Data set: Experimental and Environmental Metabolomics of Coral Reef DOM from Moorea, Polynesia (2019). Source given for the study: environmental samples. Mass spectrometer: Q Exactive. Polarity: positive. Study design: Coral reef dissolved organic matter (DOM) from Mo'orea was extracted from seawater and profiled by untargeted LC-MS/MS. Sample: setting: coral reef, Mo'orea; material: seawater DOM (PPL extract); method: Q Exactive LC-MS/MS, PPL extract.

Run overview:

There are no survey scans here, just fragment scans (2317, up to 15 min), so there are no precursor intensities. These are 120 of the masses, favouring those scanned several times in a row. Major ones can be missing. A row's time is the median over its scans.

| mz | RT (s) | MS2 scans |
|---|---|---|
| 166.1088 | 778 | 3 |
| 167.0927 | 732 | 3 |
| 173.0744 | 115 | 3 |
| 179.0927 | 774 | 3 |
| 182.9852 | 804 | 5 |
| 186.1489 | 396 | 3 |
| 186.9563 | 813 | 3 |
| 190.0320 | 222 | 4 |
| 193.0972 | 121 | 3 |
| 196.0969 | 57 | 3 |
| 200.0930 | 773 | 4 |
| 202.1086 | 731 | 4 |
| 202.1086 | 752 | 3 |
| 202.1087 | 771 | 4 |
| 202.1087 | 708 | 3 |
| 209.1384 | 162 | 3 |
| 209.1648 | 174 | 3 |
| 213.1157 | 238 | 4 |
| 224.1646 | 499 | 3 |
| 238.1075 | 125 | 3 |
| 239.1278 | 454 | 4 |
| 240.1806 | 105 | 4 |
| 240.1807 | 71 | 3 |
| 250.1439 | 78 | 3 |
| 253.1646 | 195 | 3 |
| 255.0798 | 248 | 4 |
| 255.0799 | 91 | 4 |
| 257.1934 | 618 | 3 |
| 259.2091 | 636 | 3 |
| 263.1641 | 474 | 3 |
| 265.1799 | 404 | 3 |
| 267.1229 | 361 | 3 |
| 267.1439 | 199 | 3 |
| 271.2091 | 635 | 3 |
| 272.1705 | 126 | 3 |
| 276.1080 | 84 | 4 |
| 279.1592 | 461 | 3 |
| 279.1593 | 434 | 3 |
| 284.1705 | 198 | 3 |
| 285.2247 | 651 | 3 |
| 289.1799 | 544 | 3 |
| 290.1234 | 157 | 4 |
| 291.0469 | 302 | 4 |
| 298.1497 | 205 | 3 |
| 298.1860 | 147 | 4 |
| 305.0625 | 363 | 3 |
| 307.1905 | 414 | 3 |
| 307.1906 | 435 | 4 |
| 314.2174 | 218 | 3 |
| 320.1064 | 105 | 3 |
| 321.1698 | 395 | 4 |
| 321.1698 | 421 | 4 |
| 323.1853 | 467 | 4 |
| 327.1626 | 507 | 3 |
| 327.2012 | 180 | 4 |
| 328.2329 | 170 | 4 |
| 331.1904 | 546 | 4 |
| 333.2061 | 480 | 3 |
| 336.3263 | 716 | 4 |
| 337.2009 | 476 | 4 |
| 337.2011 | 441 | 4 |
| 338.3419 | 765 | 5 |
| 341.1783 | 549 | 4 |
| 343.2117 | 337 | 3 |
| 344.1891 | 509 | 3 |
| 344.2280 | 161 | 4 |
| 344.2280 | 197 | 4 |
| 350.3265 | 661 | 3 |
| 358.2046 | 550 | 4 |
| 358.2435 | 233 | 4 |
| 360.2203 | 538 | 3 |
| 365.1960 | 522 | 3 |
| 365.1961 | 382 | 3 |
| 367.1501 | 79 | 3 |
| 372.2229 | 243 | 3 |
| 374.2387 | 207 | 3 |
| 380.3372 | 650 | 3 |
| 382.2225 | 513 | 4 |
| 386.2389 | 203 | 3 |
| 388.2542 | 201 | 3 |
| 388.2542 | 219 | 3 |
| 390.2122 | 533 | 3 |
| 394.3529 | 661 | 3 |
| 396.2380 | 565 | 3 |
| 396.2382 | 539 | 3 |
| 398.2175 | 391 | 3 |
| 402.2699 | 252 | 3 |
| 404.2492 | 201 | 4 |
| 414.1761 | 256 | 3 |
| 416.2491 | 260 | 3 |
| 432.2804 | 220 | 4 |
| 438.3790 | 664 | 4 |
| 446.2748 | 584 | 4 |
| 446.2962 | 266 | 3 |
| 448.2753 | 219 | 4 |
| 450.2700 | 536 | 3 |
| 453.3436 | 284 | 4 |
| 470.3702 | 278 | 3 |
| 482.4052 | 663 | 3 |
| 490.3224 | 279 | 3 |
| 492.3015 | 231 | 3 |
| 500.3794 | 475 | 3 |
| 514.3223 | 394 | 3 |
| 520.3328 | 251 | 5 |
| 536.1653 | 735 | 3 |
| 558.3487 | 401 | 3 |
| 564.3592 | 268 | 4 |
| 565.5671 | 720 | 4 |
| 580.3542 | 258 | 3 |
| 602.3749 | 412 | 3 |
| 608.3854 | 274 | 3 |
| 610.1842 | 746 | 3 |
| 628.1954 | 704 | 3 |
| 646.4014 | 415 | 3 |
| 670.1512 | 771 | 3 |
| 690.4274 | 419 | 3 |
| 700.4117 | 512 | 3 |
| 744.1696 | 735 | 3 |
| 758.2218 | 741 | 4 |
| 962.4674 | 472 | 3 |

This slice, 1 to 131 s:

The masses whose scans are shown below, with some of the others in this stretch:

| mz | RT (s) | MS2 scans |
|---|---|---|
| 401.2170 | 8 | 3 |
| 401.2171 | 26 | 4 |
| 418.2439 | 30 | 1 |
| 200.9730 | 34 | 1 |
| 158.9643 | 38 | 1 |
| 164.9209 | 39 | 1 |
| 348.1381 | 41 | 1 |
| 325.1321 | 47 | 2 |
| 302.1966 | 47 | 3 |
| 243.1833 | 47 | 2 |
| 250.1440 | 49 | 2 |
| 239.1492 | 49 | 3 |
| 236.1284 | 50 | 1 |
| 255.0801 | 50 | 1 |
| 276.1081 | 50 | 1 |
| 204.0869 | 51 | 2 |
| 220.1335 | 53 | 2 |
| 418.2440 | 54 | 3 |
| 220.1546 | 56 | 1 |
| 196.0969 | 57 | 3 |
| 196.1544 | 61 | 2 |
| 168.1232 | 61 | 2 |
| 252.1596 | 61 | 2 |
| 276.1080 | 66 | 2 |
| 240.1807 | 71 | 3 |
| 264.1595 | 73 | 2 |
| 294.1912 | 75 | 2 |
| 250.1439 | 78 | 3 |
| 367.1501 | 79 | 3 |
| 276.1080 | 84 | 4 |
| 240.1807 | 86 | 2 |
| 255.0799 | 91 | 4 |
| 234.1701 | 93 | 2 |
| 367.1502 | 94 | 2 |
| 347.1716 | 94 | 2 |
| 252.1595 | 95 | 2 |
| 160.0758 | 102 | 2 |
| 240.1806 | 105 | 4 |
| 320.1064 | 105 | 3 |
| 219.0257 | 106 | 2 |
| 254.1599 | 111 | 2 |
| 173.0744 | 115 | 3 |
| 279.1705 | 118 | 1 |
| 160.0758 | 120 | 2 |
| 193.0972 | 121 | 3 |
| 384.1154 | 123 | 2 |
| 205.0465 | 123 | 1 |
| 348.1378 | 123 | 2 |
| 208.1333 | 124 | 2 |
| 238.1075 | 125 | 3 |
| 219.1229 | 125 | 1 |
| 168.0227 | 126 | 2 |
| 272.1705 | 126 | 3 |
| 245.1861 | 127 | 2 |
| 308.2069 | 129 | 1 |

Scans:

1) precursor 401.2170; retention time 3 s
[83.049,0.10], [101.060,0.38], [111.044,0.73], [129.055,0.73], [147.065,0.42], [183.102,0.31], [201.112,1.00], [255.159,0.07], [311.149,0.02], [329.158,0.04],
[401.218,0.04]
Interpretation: Ion formula C20H33O8+; adduct and structure open. Likely class: Carboxylic acids and derivatives.
Assigned peaks: 83.049: C5H7O+; 101.060: C5H9O2+; 111.044: C6H7O2+; 129.055: C6H9O3+; 147.065: C6H11O4+; 183.102: C10H15O3+; 201.112: C10H17O4+; 255.159: C14H23O4+; 401.218: precursor

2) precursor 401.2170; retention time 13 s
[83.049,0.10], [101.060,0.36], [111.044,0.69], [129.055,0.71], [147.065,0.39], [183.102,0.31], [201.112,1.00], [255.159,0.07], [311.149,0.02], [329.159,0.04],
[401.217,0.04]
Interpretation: Ion formula C20H33O8+; adduct and structure open. Likely class: Carboxylic acids and derivatives.
Assigned peaks: 83.049: C5H7O+; 101.060: C5H9O2+; 111.044: C6H7O2+; 129.055: C6H9O3+; 147.065: C6H11O4+; 183.102: C10H15O3+; 201.112: C10H17O4+; 255.159: C14H23O4+; 401.217: precursor

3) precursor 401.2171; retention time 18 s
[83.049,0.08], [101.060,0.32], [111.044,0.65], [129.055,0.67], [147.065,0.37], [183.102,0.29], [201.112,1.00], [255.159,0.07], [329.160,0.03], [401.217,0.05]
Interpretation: Ion formula C20H33O8+; adduct and structure open. Likely class: Carboxylic acids and derivatives.
Assigned peaks: 83.049: C5H7O+; 101.060: C5H9O2+; 111.044: C6H7O2+; 129.055: C6H9O3+; 147.065: C6H11O4+; 183.102: C10H15O3+; 201.112: C10H17O4+; 255.159: C14H23O4+; 401.217: precursor

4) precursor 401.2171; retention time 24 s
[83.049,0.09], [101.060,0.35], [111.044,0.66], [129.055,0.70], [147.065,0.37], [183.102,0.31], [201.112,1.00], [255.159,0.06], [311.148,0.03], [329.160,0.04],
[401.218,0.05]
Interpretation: Ion formula C20H33O8+; adduct and structure open.
Assigned peaks: 83.049: C5H7O+; 101.060: C5H9O2+; 111.044: C6H7O2+; 129.055: C6H9O3+; 147.065: C6H11O4+; 183.102: C10H15O3+; 201.112: C10H17O4+; 255.159: C14H23O4+; 329.160: C16H25O7+ (loss of C4H8O); 401.218: precursor

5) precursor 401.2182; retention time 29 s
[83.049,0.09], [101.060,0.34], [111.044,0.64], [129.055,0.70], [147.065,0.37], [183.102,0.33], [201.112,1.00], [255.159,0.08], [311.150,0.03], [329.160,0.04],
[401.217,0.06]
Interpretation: Ion formula C20H33O8+; adduct and structure open. Likely class: Carboxylic acids and derivatives.
Assigned peaks: 83.049: C5H7O+; 101.060: C5H9O2+; 111.044: C6H7O2+; 129.055: C6H9O3+; 147.065: C6H11O4+; 183.102: C10H15O3+; 201.112: C10H17O4+; 255.159: C14H23O4+; 329.160: C16H25O7+ (loss of C4H8O); 401.217: precursor

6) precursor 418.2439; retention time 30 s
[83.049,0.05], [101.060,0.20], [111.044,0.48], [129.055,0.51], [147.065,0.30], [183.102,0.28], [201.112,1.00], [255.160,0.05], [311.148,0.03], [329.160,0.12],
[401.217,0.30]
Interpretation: Ion formula C20H36NO8+; adduct and structure open.
Assigned peaks: 83.049: C5H7O+; 101.060: C5H9O2+; 111.044: C6H7O2+; 129.055: C6H9O3+; 147.065: C6H11O4+; 183.102: C10H15O3+; 201.112: C10H17O4+; 255.160: C14H23O4+; 329.160: C16H25O7+ (loss of C4H11NO); 401.217: C20H33O8+ (loss of NH3)

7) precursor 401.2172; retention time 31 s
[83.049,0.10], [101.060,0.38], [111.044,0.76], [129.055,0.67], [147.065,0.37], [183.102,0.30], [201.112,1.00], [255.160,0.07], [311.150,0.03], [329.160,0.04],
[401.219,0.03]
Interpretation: Ion formula C20H33O8+; adduct and structure open. Likely class: Carboxylic acids and derivatives.
Assigned peaks: 83.049: C5H7O+; 101.060: C5H9O2+; 111.044: C6H7O2+; 129.055: C6H9O3+; 147.065: C6H11O4+; 183.102: C10H15O3+; 201.112: C10H17O4+; 255.160: C14H23O4+; 329.160: C16H25O7+ (loss of C4H8O); 401.219: precursor

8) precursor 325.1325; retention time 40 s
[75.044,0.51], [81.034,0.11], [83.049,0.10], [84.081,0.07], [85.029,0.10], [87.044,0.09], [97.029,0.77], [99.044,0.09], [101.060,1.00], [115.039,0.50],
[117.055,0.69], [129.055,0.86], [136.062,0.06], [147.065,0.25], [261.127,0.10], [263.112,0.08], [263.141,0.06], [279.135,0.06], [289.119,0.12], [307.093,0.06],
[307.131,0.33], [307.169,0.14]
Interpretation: Small ions: 147.065 C6H11O4+, 129.055 C6H9O3+, 117.055 C5H9O3+, 115.039 C5H7O3+, 101.060 C5H9O2+, 99.044 C5H7O2+, 97.029 C5H5O2+, 87.044 C4H7O2+, 85.029 C4H5O2+, 84.081 C5H10N+, 83.049 C5H7O+, 81.034 C5H5O+, 75.044 C3H7O2+.

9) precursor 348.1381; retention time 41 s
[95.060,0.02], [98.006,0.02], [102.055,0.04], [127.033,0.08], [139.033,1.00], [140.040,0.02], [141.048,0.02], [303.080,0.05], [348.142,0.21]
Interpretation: Formula C17H21N3O3S ([M+H]+), rings plus double bonds: 9. No structure assigned.
Assigned peaks: 102.055: C4H8NO2+; 127.033: C5H7N2S+; 139.033: C6H7N2S+; 303.080: C15H15N2O3S+ (loss of C2H7N)

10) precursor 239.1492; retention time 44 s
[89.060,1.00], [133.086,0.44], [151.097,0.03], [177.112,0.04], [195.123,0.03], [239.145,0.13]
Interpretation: Ion formula C10H23O6+; adduct and structure open.
Assigned peaks: 89.060: C4H9O2+; 133.086: C6H13O3+

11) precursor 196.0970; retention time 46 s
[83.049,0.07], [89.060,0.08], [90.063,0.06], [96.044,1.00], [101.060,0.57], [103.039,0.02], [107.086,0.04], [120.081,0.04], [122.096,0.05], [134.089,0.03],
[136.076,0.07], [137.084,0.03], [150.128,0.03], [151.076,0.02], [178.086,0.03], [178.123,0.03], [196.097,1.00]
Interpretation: Ion formula C10H14NO3+; adduct and structure open.
Assigned peaks: 83.049: C5H7O+; 89.060: C4H9O2+; 96.044: C5H6NO+; 101.060: C5H9O2+ (loss of C5H5NO); 122.096: C8H12N+ (loss of C2H2O3); 136.076: C8H10NO+ (loss of C2H4O2); 196.097: precursor
Ranked candidates for C10H13NO3 [M+H]+: 5-(4-oxo-1-pyridinyl)pentanoic acid, O=C(O)CCCCn1ccc(=O)cc1 (13%); O=C([O-])CCCC[n+]1cccc(O)c1 (in silico) (3%); something else (84%)

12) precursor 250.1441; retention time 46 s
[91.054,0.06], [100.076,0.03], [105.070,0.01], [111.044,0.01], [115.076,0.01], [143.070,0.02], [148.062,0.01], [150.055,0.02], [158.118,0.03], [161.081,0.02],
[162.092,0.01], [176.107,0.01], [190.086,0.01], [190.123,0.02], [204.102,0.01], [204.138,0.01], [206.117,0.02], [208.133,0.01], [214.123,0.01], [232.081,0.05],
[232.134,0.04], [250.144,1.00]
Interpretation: Ion formula C14H20NO3+; adduct and structure open.
Assigned peaks: 91.054: C7H7+; 100.076: C5H10NO+; 105.070: C8H9+; 111.044: C6H7O2+; 115.076: C6H11O2+; 143.070: C7H11O3+; 150.055: C8H8NO2+; 158.118: C8H16NO2+ (loss of C6H4O); 162.092: C10H12NO+ (loss of C4H8O2); 176.107: C11H14NO+ (loss of C3H6O2); 190.086: C11H12NO2+ (loss of C3H8O); 190.123: C12H16NO+ (loss of C2H4O2); 204.102: C12H14NO2+ (loss of C2H6O); 204.138: C13H18NO+ (loss of CH2O2); 206.117: C12H16NO2+ (loss of C2H4O); 208.133: C12H18NO2+ (loss of C2H2O); 214.123: C14H16NO+ (loss of 2 H2O); 232.134: C14H18NO2+ (loss of H2O); 250.144: precursor

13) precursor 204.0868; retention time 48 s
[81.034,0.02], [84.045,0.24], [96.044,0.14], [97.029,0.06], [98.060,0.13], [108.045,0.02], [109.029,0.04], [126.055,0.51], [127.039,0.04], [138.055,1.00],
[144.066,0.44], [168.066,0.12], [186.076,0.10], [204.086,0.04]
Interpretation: Ion formula C8H14NO5+; adduct and structure open. Likely class: Organooxygen compounds.
Assigned peaks: 84.045: C4H6NO+; 96.044: C5H6NO+; 97.029: C5H5O2+; 98.060: C5H8NO+; 109.029: C6H5O2+; 126.055: C6H8NO2+ (loss of C2H6O3); 127.039: C6H7O3+ (loss of C2H7NO2); 138.055: C7H8NO2+; 144.066: C6H10NO3+ (loss of C2H4O2); 168.066: C8H10NO3+ (loss of 2 H2O); 186.076: C8H12NO4+ (loss of H2O); 204.086: precursor

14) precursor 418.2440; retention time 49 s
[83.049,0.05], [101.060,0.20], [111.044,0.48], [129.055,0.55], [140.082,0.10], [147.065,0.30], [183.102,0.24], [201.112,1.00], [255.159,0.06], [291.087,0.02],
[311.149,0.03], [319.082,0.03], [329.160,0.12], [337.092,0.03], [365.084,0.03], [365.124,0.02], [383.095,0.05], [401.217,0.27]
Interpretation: Ion formula C20H36NO8+; adduct and structure open.
Assigned peaks: 83.049: C5H7O+; 101.060: C5H9O2+; 111.044: C6H7O2+; 129.055: C6H9O3+; 147.065: C6H11O4+; 183.102: C10H15O3+; 201.112: C10H17O4+; 255.159: C14H23O4+; 329.160: C16H25O7+ (loss of C4H11NO); 401.217: C20H33O8+ (loss of NH3)

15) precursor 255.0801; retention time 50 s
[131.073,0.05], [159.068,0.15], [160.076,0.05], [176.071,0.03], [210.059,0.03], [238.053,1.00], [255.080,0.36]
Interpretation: C11H15N2O3S+; most likely C11H14N2O3S as [M+H]+. No structure assigned.
Assigned peaks: 159.068: C10H9NO+•; 160.076: C10H10NO+ (loss of CH5NO2S); 238.053: C11H12NO3S+ (loss of NH3); 255.080: precursor

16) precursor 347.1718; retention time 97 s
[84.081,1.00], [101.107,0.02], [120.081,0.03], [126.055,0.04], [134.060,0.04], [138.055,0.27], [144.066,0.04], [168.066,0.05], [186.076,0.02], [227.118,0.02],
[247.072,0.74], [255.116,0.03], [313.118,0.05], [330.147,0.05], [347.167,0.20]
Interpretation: C17H23N4O4+; most likely C17H22N4O4 as [M+H]+. No structure assigned.
Assigned peaks: 84.081: C5H10N+; 126.055: C6H8NO2+; 134.060: C8H8NO+; 138.055: C7H8NO2+; 168.066: C8H10NO3+; 247.072: C12H11N2O4+
Ranked candidates for C17H22N4O4 [M+H]+: Chromophore (lys-tyr-gly), NCCCCC(N)C1=NC(=Cc2ccc(O)cc2)C(=O)N1CC(=O)O (41%); something else (59%)

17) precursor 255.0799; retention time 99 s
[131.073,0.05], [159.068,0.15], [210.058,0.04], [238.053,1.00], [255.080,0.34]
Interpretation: C11H15N2O3S+; most likely C11H14N2O3S as [M+H]+. No structure assigned.
Assigned peaks: 159.068: C10H9NO+•; 210.058: C10H12NO2S+ (loss of CH3NO); 238.053: C11H12NO3S+ (loss of NH3); 255.080: precursor

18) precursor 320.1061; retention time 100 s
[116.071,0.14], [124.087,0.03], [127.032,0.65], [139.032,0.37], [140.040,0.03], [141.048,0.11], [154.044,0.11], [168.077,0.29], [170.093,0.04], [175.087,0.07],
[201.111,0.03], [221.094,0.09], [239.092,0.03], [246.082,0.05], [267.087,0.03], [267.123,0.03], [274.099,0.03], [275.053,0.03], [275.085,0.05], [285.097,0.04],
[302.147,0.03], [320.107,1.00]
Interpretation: C15H18N3O3S+; most likely C15H17N3O3S as [M+H]+. No structure assigned.
Assigned peaks: 116.071: C5H10NO2+; 124.087: C6H10N3+; 127.032: C5H7N2S+; 139.032: C6H7N2S+; 141.048: C6H9N2S+; 154.044: C6H8N3S+; 168.077: C7H10N3O2+; 170.093: C7H12N3O2+; 175.087: C10H11N2O+; 275.085: C14H15N2O2S+ (loss of CH3NO); 320.107: precursor

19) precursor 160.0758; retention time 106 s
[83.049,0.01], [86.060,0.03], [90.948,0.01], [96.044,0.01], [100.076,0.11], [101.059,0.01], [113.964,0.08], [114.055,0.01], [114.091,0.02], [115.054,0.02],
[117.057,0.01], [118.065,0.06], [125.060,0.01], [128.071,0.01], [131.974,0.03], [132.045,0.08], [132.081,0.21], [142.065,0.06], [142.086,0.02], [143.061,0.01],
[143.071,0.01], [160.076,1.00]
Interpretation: Ion formula C10H10NO+; adduct and structure open.
Assigned peaks: 115.054: C9H7+ (loss of CH3NO); 118.065: C8H8N+ (loss of C2H2O); 132.045: C8H6NO+ (loss of C2H4); 132.081: C9H10N+ (loss of CO); 142.065: C10H8N+ (loss of H2O); 160.076: precursor

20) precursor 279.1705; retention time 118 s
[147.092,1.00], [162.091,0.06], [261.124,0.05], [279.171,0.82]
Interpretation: Best ion formula, uncertain: C15H23N2O3+.
Assigned peaks: 147.092: C9H11N2+; 162.091: C10H12NO+; 279.171: precursor

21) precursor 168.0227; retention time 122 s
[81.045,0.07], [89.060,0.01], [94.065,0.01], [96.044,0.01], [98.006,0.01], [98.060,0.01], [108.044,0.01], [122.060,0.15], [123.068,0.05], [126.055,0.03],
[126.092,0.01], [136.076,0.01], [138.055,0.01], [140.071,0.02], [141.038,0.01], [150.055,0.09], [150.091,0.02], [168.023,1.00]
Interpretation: Small ions: 81.045 C4H5N2+.

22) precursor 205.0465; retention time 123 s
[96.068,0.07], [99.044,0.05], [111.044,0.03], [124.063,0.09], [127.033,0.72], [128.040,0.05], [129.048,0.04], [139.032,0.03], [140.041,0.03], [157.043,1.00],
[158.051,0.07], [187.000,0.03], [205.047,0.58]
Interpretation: Losses from the precursor: CH4S to 157.043. Formula candidates: C7H13N2OS2+ 0.56. Under C7H13N2OS2+: peaks explained: 157.043 C6H9N2OS+, 127.033 C5H7N2S+.

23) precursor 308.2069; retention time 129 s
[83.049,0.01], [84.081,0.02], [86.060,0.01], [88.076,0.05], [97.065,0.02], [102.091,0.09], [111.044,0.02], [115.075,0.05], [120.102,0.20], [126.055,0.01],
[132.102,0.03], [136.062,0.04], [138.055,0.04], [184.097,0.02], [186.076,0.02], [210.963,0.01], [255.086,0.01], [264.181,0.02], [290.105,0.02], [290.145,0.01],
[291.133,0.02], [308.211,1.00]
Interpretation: Formula candidates: C14H30NO6+ 0.67. Under C14H30NO6+: fragments: 264.181 C12H26NO5+, 115.075 C6H11O2+, 111.044 C6H7O2+, 97.065 C6H9O+, 83.049 C5H7O+.

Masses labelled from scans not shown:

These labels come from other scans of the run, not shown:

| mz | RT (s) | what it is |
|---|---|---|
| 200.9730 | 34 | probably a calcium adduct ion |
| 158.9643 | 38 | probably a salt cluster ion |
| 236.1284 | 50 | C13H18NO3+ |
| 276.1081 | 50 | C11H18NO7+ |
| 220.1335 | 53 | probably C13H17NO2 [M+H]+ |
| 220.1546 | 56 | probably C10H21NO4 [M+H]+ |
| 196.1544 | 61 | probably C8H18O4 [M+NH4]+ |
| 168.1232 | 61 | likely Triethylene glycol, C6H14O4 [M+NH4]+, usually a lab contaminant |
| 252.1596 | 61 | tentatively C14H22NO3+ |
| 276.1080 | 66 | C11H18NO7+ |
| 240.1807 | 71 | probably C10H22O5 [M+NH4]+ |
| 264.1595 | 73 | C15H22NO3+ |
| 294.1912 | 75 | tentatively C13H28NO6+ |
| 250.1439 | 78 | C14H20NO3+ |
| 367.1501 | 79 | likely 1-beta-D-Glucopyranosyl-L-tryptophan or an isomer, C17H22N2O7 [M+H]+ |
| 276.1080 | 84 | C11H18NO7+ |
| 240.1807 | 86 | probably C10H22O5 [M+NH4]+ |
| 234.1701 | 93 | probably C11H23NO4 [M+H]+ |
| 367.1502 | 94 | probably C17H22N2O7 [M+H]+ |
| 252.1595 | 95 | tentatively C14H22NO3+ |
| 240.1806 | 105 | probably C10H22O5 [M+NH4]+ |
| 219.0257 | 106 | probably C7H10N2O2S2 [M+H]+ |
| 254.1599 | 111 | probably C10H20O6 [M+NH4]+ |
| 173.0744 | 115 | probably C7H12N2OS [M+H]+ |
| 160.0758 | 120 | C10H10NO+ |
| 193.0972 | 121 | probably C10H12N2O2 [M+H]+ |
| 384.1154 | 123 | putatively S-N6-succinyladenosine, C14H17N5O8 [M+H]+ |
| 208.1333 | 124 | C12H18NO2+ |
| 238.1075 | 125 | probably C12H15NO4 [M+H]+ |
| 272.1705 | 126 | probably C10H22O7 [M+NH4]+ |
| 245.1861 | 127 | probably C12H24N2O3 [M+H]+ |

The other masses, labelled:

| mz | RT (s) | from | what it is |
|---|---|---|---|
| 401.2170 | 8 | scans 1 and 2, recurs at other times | C20H33O8+ (perhaps background, or a peak's tail) |
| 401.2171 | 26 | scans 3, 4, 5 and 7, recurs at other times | C20H33O8+ (perhaps background, or a peak's tail) |
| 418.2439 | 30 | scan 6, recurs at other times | C20H36NO8+ (perhaps background, or a peak's tail) |
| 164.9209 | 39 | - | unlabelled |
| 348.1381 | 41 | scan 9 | probably C17H21N3O3S [M+H]+ |
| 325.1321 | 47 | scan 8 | unlabelled |
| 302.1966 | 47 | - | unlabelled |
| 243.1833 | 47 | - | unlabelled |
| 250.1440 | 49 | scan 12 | C14H20NO3+ |
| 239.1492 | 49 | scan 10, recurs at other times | C10H23O6+ (perhaps background, or a peak's tail) |
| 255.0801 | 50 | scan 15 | probably C11H14N2O3S [M+H]+ |
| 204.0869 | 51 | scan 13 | C8H14NO5+ |
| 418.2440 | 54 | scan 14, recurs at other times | C20H36NO8+ (perhaps background, or a peak's tail) |
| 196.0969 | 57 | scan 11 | C10H14NO3+ |
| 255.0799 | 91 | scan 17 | probably C11H14N2O3S [M+H]+ |
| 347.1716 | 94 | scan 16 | probably C17H22N4O4 [M+H]+ |
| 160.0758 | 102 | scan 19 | C10H10NO+ |
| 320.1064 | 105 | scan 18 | probably C15H17N3O3S [M+H]+ |
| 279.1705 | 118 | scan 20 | tentatively C15H23N2O3+ |
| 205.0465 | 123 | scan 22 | unlabelled |
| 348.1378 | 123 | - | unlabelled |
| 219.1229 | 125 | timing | probably [M+H-2H2O]+ of the molecule that gives 272.1705 (C10H22O7) |
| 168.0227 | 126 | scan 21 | unlabelled |
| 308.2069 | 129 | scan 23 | unlabelled |

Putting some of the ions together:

- At 126 s, 2 masses probably come from one molecule, C10H22O7: 272.1705 [M+NH4]+ and 219.1229 [M+H-2H2O]+.